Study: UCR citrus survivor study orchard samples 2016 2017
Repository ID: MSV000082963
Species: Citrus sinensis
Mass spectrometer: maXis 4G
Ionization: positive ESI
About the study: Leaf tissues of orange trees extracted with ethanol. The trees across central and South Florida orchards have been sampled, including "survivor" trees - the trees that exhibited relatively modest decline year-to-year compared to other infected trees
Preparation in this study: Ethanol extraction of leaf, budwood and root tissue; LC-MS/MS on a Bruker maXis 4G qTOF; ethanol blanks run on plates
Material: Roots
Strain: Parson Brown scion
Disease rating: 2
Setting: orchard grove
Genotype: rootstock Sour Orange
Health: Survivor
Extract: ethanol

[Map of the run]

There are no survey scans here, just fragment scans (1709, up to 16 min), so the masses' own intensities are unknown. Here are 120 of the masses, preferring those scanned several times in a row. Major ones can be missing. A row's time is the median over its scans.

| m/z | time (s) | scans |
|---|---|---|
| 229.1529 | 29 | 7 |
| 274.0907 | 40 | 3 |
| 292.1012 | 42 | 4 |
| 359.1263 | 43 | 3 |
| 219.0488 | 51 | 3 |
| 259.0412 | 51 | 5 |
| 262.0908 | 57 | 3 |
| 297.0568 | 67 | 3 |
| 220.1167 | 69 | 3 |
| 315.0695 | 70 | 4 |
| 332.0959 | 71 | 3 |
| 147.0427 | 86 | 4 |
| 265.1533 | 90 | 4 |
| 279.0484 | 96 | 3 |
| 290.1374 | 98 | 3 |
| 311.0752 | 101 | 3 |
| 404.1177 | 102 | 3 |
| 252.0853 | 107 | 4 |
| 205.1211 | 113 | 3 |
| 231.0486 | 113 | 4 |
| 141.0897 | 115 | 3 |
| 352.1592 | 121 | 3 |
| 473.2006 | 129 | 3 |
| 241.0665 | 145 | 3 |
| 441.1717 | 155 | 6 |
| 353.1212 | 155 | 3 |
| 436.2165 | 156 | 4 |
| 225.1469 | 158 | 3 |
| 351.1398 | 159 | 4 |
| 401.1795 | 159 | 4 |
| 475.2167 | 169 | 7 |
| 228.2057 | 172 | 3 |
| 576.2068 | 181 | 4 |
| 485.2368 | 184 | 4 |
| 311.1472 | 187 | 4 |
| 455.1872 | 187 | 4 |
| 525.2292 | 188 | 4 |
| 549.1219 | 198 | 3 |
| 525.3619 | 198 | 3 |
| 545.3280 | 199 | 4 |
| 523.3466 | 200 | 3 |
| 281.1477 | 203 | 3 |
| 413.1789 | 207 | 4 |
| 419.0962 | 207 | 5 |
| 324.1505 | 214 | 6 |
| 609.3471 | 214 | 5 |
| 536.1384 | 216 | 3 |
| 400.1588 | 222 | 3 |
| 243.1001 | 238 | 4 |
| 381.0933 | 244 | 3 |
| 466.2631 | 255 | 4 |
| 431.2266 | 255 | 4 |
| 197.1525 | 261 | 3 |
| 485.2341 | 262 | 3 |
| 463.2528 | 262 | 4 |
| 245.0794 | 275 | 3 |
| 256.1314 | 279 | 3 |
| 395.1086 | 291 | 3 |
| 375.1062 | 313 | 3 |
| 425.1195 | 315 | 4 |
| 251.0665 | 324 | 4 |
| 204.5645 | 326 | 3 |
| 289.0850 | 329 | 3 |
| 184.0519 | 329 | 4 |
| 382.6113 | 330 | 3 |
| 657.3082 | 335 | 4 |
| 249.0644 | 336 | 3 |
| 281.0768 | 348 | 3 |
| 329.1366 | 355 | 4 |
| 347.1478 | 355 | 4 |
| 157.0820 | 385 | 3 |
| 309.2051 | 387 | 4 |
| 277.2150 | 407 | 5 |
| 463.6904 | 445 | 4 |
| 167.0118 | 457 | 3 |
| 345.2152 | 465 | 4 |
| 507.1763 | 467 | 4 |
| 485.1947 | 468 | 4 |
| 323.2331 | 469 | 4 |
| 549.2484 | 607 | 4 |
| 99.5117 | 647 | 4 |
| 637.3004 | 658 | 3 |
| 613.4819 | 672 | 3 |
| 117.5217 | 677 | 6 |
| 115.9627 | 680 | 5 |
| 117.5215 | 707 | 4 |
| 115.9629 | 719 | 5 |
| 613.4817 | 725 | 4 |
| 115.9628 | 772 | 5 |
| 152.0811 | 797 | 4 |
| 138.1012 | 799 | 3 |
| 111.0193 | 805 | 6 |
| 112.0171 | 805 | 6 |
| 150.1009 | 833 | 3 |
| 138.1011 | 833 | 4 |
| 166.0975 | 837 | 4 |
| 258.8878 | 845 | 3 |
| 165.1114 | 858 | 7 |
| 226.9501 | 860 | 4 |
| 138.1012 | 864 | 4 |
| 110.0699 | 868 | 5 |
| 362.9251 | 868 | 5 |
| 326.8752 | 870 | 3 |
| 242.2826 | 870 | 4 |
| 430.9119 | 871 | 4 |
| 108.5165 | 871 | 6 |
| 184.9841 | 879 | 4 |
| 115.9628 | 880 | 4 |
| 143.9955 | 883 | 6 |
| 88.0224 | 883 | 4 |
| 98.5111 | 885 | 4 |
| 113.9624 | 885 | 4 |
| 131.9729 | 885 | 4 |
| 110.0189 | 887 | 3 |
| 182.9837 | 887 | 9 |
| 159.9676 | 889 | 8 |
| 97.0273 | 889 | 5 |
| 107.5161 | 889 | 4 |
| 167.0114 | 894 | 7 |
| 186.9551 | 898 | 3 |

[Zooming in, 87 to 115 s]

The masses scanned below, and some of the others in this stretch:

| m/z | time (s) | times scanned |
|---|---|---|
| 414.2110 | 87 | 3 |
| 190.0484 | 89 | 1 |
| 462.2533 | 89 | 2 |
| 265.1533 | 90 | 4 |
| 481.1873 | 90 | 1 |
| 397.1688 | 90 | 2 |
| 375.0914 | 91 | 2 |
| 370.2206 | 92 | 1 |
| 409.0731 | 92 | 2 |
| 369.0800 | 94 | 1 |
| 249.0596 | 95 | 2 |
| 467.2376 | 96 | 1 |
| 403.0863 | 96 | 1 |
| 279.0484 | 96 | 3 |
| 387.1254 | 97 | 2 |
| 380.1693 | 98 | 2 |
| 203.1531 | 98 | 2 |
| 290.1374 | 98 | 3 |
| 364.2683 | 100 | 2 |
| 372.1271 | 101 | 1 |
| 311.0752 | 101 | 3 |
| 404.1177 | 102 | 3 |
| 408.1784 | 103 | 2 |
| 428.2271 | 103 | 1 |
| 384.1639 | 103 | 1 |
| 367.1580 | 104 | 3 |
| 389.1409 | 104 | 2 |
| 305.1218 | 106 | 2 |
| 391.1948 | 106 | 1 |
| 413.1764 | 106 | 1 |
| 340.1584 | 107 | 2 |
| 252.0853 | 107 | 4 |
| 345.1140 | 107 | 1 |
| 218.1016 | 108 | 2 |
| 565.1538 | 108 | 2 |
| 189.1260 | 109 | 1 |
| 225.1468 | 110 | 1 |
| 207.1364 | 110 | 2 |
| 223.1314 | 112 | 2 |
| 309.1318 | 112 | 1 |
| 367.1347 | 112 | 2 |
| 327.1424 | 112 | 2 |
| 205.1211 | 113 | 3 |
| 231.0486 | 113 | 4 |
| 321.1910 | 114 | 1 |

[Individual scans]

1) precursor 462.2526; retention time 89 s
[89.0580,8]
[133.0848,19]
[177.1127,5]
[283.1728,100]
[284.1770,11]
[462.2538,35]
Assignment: Likely formula C18H36O12 ([M+NH4]+, ion C18H40NO12+). Class: Organooxygen compounds.
Assigned peaks:
133.0848: C6H13O3+
283.1728: C12H27O7+
462.2538: precursor
Possible structures for C18H36O12 [M+NH4]+ (probability):
OCCOCCOCCOCCOCCOCCOC1OC(CO)C(O)C(O)C1O (in silico): 0.20
other: 0.80

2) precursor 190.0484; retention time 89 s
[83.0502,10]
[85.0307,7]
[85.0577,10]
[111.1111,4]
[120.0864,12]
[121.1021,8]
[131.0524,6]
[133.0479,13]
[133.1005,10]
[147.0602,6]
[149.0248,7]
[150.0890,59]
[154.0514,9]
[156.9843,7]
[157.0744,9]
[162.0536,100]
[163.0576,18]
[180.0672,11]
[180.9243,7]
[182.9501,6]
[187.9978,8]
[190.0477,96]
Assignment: Likely formula C10H7NO3 ([M+H]+, ion C10H8NO3+).

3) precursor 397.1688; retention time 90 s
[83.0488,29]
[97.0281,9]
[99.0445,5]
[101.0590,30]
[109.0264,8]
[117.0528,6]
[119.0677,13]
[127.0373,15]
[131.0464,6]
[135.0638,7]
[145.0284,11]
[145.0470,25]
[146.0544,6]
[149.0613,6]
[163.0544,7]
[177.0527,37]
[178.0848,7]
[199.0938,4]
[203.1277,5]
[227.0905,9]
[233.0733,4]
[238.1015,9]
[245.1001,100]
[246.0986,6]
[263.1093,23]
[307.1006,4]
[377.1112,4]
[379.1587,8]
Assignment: Low-mass fragments fit 101.0590 C5H9O2+, 97.0281 C5H5O2+, 83.0488 C5H7O+. Candidate ion formulas, none certain: C17H25N4O7+, score 0.35. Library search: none.

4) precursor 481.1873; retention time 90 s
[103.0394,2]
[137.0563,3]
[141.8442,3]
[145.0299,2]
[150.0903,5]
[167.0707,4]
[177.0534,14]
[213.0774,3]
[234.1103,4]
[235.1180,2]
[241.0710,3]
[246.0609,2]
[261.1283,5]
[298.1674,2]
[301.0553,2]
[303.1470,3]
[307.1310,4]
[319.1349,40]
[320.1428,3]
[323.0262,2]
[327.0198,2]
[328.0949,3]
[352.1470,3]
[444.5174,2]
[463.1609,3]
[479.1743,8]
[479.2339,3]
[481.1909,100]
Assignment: Losses from the precursor: C6H10O5 to 319.1349. Low-mass fragments fit 150.0903 C9H12NO+. Formula: undetermined. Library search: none.

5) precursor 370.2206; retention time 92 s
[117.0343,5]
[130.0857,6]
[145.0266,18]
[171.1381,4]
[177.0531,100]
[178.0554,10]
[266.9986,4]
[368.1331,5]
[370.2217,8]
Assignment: Candidate ion formulas, none certain: C19H32NO6+, score 0.66. Under C19H32NO6+: assigned product ions: 177.0531 C10H9O3+, 145.0266 C9H5O2+. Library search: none.

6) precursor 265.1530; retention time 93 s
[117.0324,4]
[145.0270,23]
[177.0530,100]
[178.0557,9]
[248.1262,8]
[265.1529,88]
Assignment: Putatively Feruloylputrescine (C14H20N2O3, [M+H]+): COc1cc(C=CC(=O)NCCCCN)ccc1O.
Assigned peaks:
117.0324: C8H5O+
145.0270: C9H5O2+
177.0530: C10H9O3+ feruloyl acylium
248.1262: C14H18NO3+ (loss of NH3)
265.1529: precursor

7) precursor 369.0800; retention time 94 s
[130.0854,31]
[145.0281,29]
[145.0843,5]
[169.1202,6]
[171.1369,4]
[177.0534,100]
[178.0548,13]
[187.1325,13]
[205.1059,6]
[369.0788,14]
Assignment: Ion formula probably C16H17O10+.
Assigned peaks:
145.0281: C9H5O2+
177.0534: C10H9O3+
369.0788: precursor

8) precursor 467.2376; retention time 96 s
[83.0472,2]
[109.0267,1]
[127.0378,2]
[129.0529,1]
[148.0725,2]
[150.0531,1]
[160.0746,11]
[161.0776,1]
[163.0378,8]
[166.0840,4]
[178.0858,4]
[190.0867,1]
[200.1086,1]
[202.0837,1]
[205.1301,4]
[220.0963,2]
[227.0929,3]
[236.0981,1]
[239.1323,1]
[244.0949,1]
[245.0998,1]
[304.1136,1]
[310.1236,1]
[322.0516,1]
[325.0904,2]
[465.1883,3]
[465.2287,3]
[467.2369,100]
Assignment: Low-mass fragments fit 127.0378 C6H7O3+. Formula: undetermined. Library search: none.

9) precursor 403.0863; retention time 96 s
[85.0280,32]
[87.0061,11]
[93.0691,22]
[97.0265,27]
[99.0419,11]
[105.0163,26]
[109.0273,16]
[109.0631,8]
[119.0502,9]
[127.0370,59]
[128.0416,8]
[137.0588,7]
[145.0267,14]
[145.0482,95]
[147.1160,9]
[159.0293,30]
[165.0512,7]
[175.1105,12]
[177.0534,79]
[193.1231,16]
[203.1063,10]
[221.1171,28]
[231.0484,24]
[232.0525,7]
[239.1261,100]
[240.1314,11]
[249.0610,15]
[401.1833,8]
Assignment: Likely formula C16H18O12 ([M+H]+, ion C16H19O12+).
Assigned peaks:
85.0280: C4H5O2+
87.0061: C3H3O3+
93.0691: C7H9+
109.0273: C6H5O2+
109.0631: C7H9O+
127.0370: C6H7O3+
137.0588: C8H9O2+
145.0267: C9H5O2+
145.0482: C6H9O4+
147.1160: C11H15+
175.1105: C12H15O+
177.0534: C10H9O3+
231.0484: C9H11O7+

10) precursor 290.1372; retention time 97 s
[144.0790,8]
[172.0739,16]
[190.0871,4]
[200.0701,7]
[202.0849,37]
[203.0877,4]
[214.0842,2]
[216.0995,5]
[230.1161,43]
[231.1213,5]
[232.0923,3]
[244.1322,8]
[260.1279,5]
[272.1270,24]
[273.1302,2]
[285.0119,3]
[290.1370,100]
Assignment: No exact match. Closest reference: Dubinidine, COc1c2c(nc3ccccc13)OC(C(C)(O)CO)C2 ([M+H]+ 276.1230), shifted by +14.0157 (+CH2). Ion C16H20NO4+, neutral C16H19NO4. The link is tentative.
Assigned peaks:
144.0790: C10H10N+
172.0739: C11H10NO+
202.0849: C12H12NO2+ (loss of C4H8O2)
214.0842: C13H12NO2+ (loss of C3H8O2)
216.0995: C13H14NO2+ (loss of C3H6O2)
230.1161: C14H16NO2+ (loss of C2H4O2)
244.1322: C15H18NO2+ (loss of CH2O2)
272.1270: C16H18NO3+ (loss of H2O)
290.1370: precursor

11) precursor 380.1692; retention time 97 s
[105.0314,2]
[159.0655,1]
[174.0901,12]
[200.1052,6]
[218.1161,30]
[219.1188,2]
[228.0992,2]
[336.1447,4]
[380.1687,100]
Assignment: Likely formula C19H25NO7 ([M+H]+, ion C19H26NO7+).
Assigned peaks:
174.0901: C11H12NO+
200.1052: C13H14NO+
218.1161: C13H16NO2+
228.0992: C14H14NO2+
380.1687: precursor

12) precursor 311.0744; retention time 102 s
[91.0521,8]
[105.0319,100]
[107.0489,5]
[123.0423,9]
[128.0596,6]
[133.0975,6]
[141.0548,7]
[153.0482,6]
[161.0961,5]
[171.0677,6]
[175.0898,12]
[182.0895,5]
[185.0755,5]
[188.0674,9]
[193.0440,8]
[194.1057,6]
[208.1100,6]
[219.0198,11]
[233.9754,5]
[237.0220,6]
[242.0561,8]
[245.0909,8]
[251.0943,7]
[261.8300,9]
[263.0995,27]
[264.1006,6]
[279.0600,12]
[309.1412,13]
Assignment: Ion formula probably C14H15O8+.
Assigned peaks:
105.0319: C7H5O+
107.0489: C7H7O+
123.0423: C7H7O2+

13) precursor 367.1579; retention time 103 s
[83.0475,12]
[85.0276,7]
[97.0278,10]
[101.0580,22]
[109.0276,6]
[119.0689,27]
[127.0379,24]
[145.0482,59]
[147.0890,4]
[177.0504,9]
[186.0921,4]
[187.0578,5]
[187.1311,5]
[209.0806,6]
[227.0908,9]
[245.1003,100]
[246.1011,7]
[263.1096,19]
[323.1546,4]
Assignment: Likely formula C15H26O10 ([M+H]+, ion C15H27O10+). Class: Saccharolipids.
Assigned peaks:
83.0475: C5H7O+
85.0276: C4H5O2+
97.0278: C5H5O2+
101.0580: C5H9O2+
109.0276: C6H5O2+
119.0689: C5H11O3+
127.0379: C6H7O3+
145.0482: C6H9O4+
187.0578: C8H11O5+
187.1311: C10H19O3+
245.1003: C11H17O6+
263.1096: C11H19O7+

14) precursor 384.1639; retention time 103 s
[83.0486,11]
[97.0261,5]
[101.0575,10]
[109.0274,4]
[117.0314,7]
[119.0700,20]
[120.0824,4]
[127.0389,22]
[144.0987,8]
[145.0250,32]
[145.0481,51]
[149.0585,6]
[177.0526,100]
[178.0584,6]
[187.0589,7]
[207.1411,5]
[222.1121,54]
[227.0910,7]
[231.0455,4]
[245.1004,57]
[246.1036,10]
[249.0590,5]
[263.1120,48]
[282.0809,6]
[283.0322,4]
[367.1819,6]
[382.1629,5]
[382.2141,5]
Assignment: Losses from the precursor: C6H10O5 to 222.1121. Low-mass fragments fit 119.0700 C5H11O3+, 83.0486 C5H7O+. Formula: undetermined. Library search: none.

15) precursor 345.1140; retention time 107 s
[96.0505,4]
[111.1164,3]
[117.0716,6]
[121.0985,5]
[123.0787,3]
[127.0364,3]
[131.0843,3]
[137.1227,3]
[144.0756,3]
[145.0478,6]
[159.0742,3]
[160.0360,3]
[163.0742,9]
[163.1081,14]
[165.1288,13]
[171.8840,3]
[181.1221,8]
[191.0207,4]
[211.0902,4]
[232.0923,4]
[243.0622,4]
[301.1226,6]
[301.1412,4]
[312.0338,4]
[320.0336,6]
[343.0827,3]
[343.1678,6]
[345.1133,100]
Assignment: Low-mass fragments fit 144.0756 C5H10N3O2+, 131.0843 C10H11+, 111.1164 C8H15+. Formula: undetermined. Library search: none.

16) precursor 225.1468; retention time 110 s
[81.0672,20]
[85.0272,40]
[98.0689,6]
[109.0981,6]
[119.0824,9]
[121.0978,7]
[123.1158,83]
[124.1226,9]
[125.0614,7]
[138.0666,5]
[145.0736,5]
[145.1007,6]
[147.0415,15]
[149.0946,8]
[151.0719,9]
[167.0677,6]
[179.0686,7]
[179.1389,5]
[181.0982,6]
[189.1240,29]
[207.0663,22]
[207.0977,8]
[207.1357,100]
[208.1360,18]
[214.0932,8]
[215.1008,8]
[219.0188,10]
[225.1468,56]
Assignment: Composition C13H21O3+; not identified further.
Assigned peaks:
85.0272: C4H5O2+
123.1158: C9H15+
145.1007: C11H13+
149.0946: C10H13O+ (loss of C3H8O2)
207.1357: C13H19O2+ (loss of H2O)
225.1468: precursor

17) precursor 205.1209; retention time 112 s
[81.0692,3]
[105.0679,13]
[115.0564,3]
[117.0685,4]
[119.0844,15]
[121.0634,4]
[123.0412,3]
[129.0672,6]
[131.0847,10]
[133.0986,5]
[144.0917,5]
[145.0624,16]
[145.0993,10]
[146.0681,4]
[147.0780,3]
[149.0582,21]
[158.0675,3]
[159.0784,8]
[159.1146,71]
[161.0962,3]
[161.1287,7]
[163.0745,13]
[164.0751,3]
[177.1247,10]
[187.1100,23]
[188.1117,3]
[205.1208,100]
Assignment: Composition C13H17O2+; not identified further.
Assigned peaks:
81.0692: C6H9+
117.0685: C9H9+ (loss of C4H8O2)
119.0844: C9H11+ (loss of C4H6O2)
121.0634: C8H9O+ (loss of C5H8O)
131.0847: C10H11+ (loss of C3H6O2)
145.0993: C11H13+ (loss of C2H4O2)
149.0582: C9H9O2+ (loss of C4H8)
159.0784: C11H11O+ (loss of C2H6O)
159.1146: C12H15+ (loss of CH2O2)
163.0745: C10H11O2+ (loss of C3H6)
187.1100: C13H15O+ (loss of H2O)
205.1208: precursor

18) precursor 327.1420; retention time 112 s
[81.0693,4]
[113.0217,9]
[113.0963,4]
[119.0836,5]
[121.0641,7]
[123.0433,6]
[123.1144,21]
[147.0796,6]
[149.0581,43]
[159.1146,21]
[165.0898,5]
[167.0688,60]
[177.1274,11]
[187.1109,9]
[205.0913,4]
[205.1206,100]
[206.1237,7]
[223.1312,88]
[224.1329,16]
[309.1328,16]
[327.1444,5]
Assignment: Ion formula probably C16H23O7+.
Assigned peaks:
81.0693: C6H9+
113.0217: C5H5O3+
119.0836: C9H11+
121.0641: C8H9O+
123.0433: C7H7O2+
147.0796: C10H11O+
149.0581: C9H9O2+
159.1146: C12H15+
165.0898: C10H13O2+
167.0688: C9H11O3+
187.1109: C13H15O+
205.1206: C13H17O2+
223.1312: C13H19O3+
327.1444: precursor

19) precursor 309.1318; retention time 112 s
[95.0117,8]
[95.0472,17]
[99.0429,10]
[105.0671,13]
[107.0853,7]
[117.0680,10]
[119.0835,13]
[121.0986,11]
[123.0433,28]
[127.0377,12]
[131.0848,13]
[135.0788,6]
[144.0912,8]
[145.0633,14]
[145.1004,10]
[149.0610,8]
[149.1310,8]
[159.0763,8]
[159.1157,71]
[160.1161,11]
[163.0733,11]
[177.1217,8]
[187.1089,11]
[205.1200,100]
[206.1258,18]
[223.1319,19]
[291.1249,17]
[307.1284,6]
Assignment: Composition C16H21O6+; not identified further.
Assigned peaks:
95.0117: C5H3O2+
99.0429: C5H7O2+
107.0853: C8H11+
117.0680: C9H9+
123.0433: C7H7O2+
127.0377: C6H7O3+
131.0848: C10H11+
135.0788: C9H11O+
145.0633: C10H9O+
145.1004: C11H13+
149.1310: C11H17+
159.1157: C12H15+
163.0733: C10H11O2+
205.1200: C13H17O2+
223.1319: C13H19O3+ (loss of C3H2O3)

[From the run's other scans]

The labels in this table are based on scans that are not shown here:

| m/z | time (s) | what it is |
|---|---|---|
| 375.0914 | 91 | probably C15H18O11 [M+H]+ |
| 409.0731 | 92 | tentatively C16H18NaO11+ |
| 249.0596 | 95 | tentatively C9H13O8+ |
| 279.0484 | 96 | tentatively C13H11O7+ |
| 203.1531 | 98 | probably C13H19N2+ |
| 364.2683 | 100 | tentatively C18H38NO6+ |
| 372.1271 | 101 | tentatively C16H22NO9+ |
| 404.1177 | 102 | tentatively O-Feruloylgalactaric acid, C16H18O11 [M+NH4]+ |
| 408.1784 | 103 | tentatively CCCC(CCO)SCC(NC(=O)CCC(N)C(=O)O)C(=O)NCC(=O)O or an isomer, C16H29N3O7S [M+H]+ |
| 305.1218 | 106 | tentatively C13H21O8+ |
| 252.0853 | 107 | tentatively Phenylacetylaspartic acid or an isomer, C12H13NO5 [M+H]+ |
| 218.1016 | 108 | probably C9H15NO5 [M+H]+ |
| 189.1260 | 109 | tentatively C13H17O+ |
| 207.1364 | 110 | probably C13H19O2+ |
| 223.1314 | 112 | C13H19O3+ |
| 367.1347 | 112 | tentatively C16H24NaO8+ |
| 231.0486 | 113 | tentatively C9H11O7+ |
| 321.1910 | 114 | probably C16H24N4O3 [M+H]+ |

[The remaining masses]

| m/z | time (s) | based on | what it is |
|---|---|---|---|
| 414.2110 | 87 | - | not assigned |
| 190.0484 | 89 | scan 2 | probably C10H7NO3 [M+H]+ |
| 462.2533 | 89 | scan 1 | probably C18H36O12 [M+NH4]+ |
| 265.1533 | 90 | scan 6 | putatively Feruloylputrescine, C14H20N2O3 [M+H]+ |
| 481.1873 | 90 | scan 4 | not assigned |
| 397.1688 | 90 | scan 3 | not assigned |
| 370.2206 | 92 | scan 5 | not assigned |
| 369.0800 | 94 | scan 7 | tentatively C16H17O10+ |
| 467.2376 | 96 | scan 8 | not assigned |
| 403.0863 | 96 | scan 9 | probably C16H18O12 [M+H]+ |
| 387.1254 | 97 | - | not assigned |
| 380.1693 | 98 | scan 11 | probably C19H25NO7 [M+H]+ |
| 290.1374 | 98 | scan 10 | probably C16H19NO4 [M+H]+ |
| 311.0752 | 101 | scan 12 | tentatively C14H15O8+ |
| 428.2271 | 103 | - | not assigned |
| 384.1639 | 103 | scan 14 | not assigned |
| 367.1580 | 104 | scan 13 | probably C15H26O10 [M+H]+ |
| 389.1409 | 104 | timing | probably [M+Na]+ of the molecule that gives 367.1580 (C15H26O10) |
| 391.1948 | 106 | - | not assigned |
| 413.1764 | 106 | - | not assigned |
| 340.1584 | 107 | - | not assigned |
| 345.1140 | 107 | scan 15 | not assigned |
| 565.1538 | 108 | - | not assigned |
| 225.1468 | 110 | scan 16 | C13H21O3+ |
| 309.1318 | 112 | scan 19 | C16H21O6+ |
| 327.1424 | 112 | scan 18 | tentatively C16H23O7+ |
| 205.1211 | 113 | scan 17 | C13H17O2+ |

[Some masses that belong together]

- At 104 s, 2 masses probably come from one molecule, C15H26O10: 367.1580 [M+H]+ and 389.1409 [M+Na]+.